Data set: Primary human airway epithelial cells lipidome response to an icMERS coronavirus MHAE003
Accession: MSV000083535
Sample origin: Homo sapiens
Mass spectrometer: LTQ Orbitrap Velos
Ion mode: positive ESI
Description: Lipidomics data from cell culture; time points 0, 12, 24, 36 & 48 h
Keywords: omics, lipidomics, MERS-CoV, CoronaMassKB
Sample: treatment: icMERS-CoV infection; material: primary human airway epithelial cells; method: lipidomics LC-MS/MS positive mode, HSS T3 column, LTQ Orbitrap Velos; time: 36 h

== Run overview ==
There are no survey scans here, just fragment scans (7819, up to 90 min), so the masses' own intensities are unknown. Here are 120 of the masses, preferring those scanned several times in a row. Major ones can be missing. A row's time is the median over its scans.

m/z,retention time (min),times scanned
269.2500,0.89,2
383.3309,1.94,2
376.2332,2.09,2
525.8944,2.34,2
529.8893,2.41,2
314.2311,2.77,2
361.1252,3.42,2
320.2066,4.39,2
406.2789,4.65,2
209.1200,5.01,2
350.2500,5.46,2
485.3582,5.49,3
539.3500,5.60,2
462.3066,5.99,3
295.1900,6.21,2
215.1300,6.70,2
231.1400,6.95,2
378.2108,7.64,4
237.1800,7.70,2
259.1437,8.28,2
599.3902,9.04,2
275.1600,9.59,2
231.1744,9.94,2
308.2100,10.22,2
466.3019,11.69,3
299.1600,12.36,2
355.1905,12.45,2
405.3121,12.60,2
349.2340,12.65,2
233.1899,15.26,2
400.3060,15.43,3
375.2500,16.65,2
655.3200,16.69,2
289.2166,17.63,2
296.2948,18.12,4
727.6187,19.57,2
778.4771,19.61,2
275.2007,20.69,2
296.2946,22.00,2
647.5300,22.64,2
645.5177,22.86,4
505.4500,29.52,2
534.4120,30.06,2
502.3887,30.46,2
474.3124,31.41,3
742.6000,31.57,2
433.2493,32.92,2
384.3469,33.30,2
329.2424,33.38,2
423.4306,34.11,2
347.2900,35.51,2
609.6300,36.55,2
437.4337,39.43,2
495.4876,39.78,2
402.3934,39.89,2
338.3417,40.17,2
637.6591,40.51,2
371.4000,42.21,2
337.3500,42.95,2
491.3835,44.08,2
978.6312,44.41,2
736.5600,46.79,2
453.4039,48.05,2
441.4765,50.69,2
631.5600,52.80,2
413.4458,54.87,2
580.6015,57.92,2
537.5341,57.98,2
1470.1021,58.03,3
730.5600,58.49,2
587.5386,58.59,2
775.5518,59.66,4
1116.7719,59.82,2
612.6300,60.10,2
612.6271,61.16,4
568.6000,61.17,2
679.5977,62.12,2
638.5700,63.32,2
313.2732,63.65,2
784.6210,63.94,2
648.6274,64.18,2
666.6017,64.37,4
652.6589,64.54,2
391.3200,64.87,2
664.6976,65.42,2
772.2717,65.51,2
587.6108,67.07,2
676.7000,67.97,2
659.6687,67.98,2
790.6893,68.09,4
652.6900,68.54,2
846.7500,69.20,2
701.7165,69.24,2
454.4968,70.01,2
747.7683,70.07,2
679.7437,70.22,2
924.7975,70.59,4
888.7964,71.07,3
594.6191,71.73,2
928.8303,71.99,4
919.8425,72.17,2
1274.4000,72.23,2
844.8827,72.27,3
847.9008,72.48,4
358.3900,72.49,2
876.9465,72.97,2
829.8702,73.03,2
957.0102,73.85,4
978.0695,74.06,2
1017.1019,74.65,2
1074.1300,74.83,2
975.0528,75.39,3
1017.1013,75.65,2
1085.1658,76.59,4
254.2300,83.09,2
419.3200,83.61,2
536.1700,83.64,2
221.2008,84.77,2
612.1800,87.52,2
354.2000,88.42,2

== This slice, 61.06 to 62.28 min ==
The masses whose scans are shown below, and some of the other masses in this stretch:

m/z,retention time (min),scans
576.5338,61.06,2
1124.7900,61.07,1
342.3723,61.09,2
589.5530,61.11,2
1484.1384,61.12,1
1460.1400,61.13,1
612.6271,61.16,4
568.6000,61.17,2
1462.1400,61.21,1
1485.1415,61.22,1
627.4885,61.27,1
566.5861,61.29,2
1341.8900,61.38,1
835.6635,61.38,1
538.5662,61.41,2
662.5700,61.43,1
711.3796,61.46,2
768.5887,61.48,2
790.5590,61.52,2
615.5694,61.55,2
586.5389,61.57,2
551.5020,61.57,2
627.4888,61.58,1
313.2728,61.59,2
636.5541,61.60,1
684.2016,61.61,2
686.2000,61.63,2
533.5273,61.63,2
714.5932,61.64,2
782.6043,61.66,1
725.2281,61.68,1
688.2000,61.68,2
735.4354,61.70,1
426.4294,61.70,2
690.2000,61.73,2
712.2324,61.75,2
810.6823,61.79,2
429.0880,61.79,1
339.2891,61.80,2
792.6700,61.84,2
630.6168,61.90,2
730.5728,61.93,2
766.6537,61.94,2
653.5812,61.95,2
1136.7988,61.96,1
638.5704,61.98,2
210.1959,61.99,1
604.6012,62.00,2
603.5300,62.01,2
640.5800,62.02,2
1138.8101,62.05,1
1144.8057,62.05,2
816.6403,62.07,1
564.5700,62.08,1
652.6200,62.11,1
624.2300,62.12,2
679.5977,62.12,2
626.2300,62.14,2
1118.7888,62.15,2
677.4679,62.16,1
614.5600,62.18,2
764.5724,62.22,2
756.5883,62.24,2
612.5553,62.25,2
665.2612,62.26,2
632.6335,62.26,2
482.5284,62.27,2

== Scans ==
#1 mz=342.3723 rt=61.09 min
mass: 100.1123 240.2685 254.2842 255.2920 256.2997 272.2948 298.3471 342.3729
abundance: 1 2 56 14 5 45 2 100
The ion is C22H48NO+. (p = 0.98).
Peaks: 342.3729 precursor; 272.2948 C17H38NO+ loss of C5H10; 256.2997 C17H38N+ loss of C5H10O; 254.2842 C17H36N+ loss of C5H12O

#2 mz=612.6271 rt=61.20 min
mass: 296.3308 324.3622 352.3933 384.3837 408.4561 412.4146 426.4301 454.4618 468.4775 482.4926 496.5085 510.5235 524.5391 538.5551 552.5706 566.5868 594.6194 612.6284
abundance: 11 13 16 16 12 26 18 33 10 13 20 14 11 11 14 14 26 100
Best formula C39H81NO3 as [M+H]+; not identified further.
Peaks: 612.6284 precursor; 594.6194 C39H80NO2+ loss of H2O; 566.5868 C37H76NO2+ loss of C2H6O; 552.5706 C36H74NO2+ loss of C3H8O; 538.5551 C35H72NO2+ loss of C4H10O; 524.5391 C34H70NO2+ loss of C5H12O; 510.5235 C33H68NO2+; 496.5085 C32H66NO2+; 482.4926 C31H64NO2+; 468.4775 C30H62NO2+; 454.4618 C29H60NO2+; 426.4301 C27H56NO2+; 412.4146 C26H54NO2+; 408.4561 C28H58N+; 384.3837 C24H50NO2+; 352.3933 C24H50N+; 324.3622 C22H46N+; 296.3308 C20H42N+

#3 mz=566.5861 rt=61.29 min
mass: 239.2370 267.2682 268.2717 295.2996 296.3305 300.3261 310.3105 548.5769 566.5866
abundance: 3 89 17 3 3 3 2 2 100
The ion is C37H76NO2+. (p = 0.96).
Peaks: 566.5866 precursor; 267.2682 C18H35O+

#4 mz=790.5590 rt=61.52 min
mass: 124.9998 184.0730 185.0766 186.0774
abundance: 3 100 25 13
C42H81NO10P+; most likely C42H80NO10P as [M+H]+. No structure assigned. (p = 0.93).
Peaks: 184.0730 C5H15NO4P+

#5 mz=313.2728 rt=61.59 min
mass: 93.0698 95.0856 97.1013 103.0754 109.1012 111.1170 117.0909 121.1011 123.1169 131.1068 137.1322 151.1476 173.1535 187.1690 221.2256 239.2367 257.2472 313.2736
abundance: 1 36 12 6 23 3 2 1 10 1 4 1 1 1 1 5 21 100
The ion is C19H37O3+. (p = 1.00). Likely class: Glycerolipids.
Peaks: 313.2736 precursor; 257.2472 C16H33O2+ loss of C3H4O; 239.2367 C16H31O+ loss of C3H6O2; 221.2256 C16H29+ loss of C3H8O3; 137.1322 C10H17+; 123.1169 C9H15+; 117.0909 C6H13O2+; 111.1170 C8H15+; 109.1012 C8H13+; 103.0754 C5H11O2+; 97.1013 C7H13+; 95.0856 C7H11+

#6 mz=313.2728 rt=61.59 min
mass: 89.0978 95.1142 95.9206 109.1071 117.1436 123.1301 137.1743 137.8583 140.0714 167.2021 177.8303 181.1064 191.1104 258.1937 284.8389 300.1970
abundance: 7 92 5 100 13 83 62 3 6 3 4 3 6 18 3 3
Best ion formula, uncertain: C19H37O3+. A better scan would help confirm this. Some main peaks are unassigned, so the spectrum may be mixed.

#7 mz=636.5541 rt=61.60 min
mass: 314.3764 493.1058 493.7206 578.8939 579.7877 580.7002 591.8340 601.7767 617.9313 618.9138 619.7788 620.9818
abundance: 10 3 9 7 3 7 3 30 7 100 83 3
Best ion formula, uncertain: C39H74NO5+. A better scan would help confirm this.

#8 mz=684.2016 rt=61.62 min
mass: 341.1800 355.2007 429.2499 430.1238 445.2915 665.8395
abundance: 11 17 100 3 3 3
Likely siloxane background ion. A better scan would help confirm this. (p = 0.93)

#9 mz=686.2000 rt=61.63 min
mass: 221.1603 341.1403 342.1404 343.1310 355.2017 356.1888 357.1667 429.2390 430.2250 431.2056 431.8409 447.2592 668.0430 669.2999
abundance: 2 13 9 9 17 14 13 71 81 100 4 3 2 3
Likely siloxane background ion. A better scan would help confirm this. (p = 0.93)

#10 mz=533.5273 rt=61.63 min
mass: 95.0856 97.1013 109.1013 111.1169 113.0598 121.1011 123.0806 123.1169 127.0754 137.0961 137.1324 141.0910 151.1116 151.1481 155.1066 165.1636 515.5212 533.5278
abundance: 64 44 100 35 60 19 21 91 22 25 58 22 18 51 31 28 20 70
C36H69O2+; most likely C36H68O2 as [M+H]+. No structure assigned. (p = 0.89).
Peaks: 533.5278 precursor; 515.5212 C36H67O+ loss of H2O; 165.1636 C12H21+; 155.1066 C9H15O2+; 151.1481 C11H19+; 151.1116 C10H15O+; 141.0910 C8H13O2+; 137.1324 C10H17+; 137.0961 C9H13O+; 127.0754 C7H11O2+; 123.1169 C9H15+; 123.0806 C8H11O+; 121.1011 C9H13+; 113.0598 C6H9O2+; 111.1169 C8H15+; 109.1013 C8H13+; 97.1013 C7H13+; 95.0856 C7H11+

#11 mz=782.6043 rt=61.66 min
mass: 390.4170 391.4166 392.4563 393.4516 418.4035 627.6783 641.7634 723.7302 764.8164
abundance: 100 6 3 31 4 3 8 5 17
Best ion formula, uncertain: C45H85NO7P+. A better scan would help confirm this. Some main peaks are unassigned, so the spectrum may be mixed.

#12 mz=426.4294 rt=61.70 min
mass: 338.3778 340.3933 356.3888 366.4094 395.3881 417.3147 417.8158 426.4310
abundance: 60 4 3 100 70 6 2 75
C27H56NO2+; most likely C27H55NO2 as [M+H]+. No structure assigned. (p = 0.91).
Peaks: 426.4310 precursor; 395.3881 C26H51O2+ loss of CH5N; 366.4094 C25H52N+ loss of C2H4O2; 340.3933 C23H50N+ loss of C4H6O2; 338.3778 C23H48N+ loss of C4H8O2

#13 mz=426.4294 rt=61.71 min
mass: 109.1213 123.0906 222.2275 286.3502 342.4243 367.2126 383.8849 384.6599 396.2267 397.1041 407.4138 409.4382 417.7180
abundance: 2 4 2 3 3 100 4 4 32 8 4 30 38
The ion is C27H56NO2+. A better scan would help confirm this. Some main peaks are unassigned, so the spectrum may be mixed.

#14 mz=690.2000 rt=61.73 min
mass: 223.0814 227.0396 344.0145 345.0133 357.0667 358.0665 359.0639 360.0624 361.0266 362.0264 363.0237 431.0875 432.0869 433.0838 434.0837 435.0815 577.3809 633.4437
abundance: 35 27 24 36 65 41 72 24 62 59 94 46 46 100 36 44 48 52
Formula candidates: C32H36NO16+, score 0.14. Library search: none.

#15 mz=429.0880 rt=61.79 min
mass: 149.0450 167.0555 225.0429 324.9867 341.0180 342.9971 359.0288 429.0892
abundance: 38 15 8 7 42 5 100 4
Likely siloxane background ion. (p = 0.95)

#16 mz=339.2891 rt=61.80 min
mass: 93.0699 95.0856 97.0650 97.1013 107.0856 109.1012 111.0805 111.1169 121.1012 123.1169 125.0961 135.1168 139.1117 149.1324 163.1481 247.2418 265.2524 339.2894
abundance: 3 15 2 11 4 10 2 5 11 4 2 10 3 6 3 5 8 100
C21H39O3+; most likely C21H40O4 as [M+H-H2O]+. No structure assigned. (p = 0.84).
Peaks: 339.2894 precursor; 265.2524 C18H33O+ loss of C3H6O2; 247.2418 C18H31+ loss of C3H8O3; 163.1481 C12H19+; 149.1324 C11H17+; 139.1117 C9H15O+; 135.1168 C10H15+; 125.0961 C8H13O+; 123.1169 C9H15+; 121.1012 C9H13+; 111.1169 C8H15+; 111.0805 C7H11O+; 109.1012 C8H13+; 107.0856 C8H11+; 97.1013 C7H13+; 97.0650 C6H9O+; 95.0856 C7H11+; 93.0699 C7H9+

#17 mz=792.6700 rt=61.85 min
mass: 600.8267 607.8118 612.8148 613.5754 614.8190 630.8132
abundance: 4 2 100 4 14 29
The ion is C48H90NO7+. A better scan would help confirm this. Some main peaks are unassigned, so the spectrum may be mixed.

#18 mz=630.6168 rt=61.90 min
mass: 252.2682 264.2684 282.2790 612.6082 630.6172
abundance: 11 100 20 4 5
Lipid: Cer 18:1;O2/24:1 (C42H81NO3, [M+H-H2O]+). Double-bond positions are not determined.
Peaks: 630.6172 precursor; 612.6082 C42H78NO+ loss of H2O; 282.2790 C18H36NO+; 264.2684 C18H34N+; 252.2682 C17H34N+

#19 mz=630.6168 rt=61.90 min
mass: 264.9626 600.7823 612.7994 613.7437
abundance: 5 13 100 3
The ion is C42H80NO2+. A better scan would help confirm this. Some main peaks are unassigned, so the spectrum may be mixed.

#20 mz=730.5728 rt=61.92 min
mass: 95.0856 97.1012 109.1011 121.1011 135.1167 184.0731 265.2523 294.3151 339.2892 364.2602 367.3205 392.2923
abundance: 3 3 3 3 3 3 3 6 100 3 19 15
The ion is C41H81NO7P+. (p = 0.99). Likely class: Glycerophospholipids.
Peaks: 367.3205 C23H43O3+; 339.2892 C21H39O3+; 294.3151 C20H40N+

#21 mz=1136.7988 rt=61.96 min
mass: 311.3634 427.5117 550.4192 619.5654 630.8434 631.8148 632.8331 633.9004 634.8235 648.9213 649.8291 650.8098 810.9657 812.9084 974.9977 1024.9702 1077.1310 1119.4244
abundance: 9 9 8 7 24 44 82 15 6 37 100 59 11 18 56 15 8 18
Best ion formula, uncertain: C60H112NO18+. The selected precursor is its M+2 isotope peak.

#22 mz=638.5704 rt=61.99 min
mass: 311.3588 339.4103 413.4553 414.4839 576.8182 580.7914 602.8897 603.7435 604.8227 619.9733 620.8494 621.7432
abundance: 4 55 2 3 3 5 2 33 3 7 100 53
The ion is C39H76NO5+. A better scan would help confirm this. Some main peaks are unassigned, so the spectrum may be mixed.

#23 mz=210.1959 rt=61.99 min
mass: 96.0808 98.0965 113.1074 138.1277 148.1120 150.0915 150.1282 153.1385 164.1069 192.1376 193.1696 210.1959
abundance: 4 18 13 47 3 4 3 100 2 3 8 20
C12H24N3+; most likely C12H23N3 as [M+H]+. No structure assigned. (p = 0.85).
Peaks: 210.1959 precursor; 193.1696 C12H21N2+ loss of NH3; 153.1385 C9H17N2+ loss of C3H7N; 138.1277 C9H16N+ loss of C3H8N2; 113.1074 C6H13N2+ loss of C6H11N; 98.0965 C6H12N+; 96.0808 C6H10N+

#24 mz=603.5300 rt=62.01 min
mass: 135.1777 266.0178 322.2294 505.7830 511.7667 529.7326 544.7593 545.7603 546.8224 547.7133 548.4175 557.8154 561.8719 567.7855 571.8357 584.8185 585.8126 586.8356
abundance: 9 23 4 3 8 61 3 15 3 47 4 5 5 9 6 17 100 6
Best ion formula, uncertain: C39H71O4+. A better scan would help confirm this.

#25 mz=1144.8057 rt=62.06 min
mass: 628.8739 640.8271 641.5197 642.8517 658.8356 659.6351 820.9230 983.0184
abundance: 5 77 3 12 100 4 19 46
Best ion formula, uncertain: C62H114NO17+. A better scan would help confirm this.

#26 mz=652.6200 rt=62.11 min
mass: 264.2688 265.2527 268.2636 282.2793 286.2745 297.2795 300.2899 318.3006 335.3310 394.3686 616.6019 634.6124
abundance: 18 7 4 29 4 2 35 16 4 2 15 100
Tentatively the lipid Cer 41:1;O3 (C41H81NO4, [M+H]+). (p = 0.54).
Peaks: 634.6124 C41H80NO3+ loss of H2O; 616.6019 C41H78NO2+ loss of 2 H2O; 335.3310 C23H43O+; 318.3006 C18H40NO3+; 300.2899 C18H38NO2+; 282.2793 C18H36NO+; 268.2636 C17H34NO+; 265.2527 C18H33O+; 264.2688 C18H34N+

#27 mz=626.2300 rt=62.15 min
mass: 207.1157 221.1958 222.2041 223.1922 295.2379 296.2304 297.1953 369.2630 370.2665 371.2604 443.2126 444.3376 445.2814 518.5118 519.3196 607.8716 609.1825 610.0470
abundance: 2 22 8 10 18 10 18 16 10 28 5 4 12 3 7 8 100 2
Likely siloxane background ion. A better scan would help confirm this. (p = 0.93)

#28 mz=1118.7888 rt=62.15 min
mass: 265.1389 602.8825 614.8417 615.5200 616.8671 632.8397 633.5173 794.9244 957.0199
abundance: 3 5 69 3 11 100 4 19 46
The ion is C60H112NO17+. A better scan would help confirm this. Some main peaks are unassigned, so the spectrum may be mixed.

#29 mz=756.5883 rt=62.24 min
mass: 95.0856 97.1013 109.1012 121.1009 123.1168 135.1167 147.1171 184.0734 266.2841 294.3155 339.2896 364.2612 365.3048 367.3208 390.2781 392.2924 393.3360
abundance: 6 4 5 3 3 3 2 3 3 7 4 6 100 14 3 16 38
The ion is C43H83NO7P+. (p = 1.00).
Peaks: 393.3360 C25H45O3+; 367.3208 C23H43O3+; 365.3048 C23H41O3+; 339.2896 C21H39O3+; 294.3155 C20H40N+; 109.1012 C8H13+; 95.0856 C7H11+

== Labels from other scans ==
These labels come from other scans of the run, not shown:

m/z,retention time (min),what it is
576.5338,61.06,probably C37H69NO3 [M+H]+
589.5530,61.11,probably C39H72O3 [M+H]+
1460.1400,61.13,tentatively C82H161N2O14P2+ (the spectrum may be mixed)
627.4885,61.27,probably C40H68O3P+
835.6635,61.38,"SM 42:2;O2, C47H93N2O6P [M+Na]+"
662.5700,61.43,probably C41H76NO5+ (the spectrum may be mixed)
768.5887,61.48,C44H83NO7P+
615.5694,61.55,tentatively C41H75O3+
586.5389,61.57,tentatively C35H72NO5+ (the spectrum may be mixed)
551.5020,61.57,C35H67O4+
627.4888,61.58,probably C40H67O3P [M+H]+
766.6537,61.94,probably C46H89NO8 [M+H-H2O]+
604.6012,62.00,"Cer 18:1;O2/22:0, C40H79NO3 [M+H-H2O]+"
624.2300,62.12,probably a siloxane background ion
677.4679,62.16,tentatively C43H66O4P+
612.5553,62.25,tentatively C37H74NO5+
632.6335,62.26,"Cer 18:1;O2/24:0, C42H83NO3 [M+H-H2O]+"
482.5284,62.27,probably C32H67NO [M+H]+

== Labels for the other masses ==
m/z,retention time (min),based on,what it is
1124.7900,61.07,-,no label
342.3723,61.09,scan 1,C22H48NO+
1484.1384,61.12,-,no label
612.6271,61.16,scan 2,probably C39H81NO3 [M+H]+
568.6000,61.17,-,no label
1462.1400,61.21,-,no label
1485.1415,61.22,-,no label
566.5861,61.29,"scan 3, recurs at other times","C37H76NO2+ (perhaps background, or a peak's tail)"
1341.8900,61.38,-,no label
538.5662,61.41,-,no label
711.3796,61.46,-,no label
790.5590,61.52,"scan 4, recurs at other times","probably C42H80NO10P [M+H]+ (perhaps background, or a peak's tail)"
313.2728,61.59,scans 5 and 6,C19H37O3+
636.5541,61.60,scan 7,tentatively C39H74NO5+
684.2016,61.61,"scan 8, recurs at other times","probably a siloxane background ion (perhaps background, or a peak's tail)"
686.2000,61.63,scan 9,probably a siloxane background ion
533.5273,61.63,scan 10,probably C36H68O2 [M+H]+
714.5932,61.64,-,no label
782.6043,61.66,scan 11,tentatively C45H85NO7P+ (the spectrum may be mixed)
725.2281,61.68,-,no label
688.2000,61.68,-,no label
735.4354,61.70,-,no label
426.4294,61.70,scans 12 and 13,probably C27H55NO2 [M+H]+
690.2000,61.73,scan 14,no label
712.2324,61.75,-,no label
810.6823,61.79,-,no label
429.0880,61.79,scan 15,probably a siloxane background ion
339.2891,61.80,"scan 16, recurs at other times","probably C21H40O4 [M+H-H2O]+ (perhaps background, or a peak's tail)"
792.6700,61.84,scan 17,probably C48H90NO7+ (the spectrum may be mixed)
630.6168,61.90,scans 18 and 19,"Cer 18:1;O2/24:1, C42H81NO3 [M+H-H2O]+"
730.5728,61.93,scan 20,C41H81NO7P+
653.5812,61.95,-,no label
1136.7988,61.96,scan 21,perhaps an isotope peak of C60H112NO18+
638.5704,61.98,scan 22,probably C39H76NO5+ (the spectrum may be mixed)
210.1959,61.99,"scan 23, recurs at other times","probably C12H23N3 [M+H]+ (perhaps background, or a peak's tail)"
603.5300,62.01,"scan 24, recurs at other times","tentatively C39H71O4+ (perhaps background, or a peak's tail)"
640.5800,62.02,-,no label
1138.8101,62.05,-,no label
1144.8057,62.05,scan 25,tentatively C62H114NO17+
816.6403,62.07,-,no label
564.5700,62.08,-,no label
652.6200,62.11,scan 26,"tentatively Cer 41:1;O3, C41H81NO4 [M+H]+"
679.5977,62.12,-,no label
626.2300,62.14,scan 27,probably a siloxane background ion
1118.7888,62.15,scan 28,probably C60H112NO17+ (the spectrum may be mixed)
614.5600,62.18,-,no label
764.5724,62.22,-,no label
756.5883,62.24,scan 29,C43H83NO7P+
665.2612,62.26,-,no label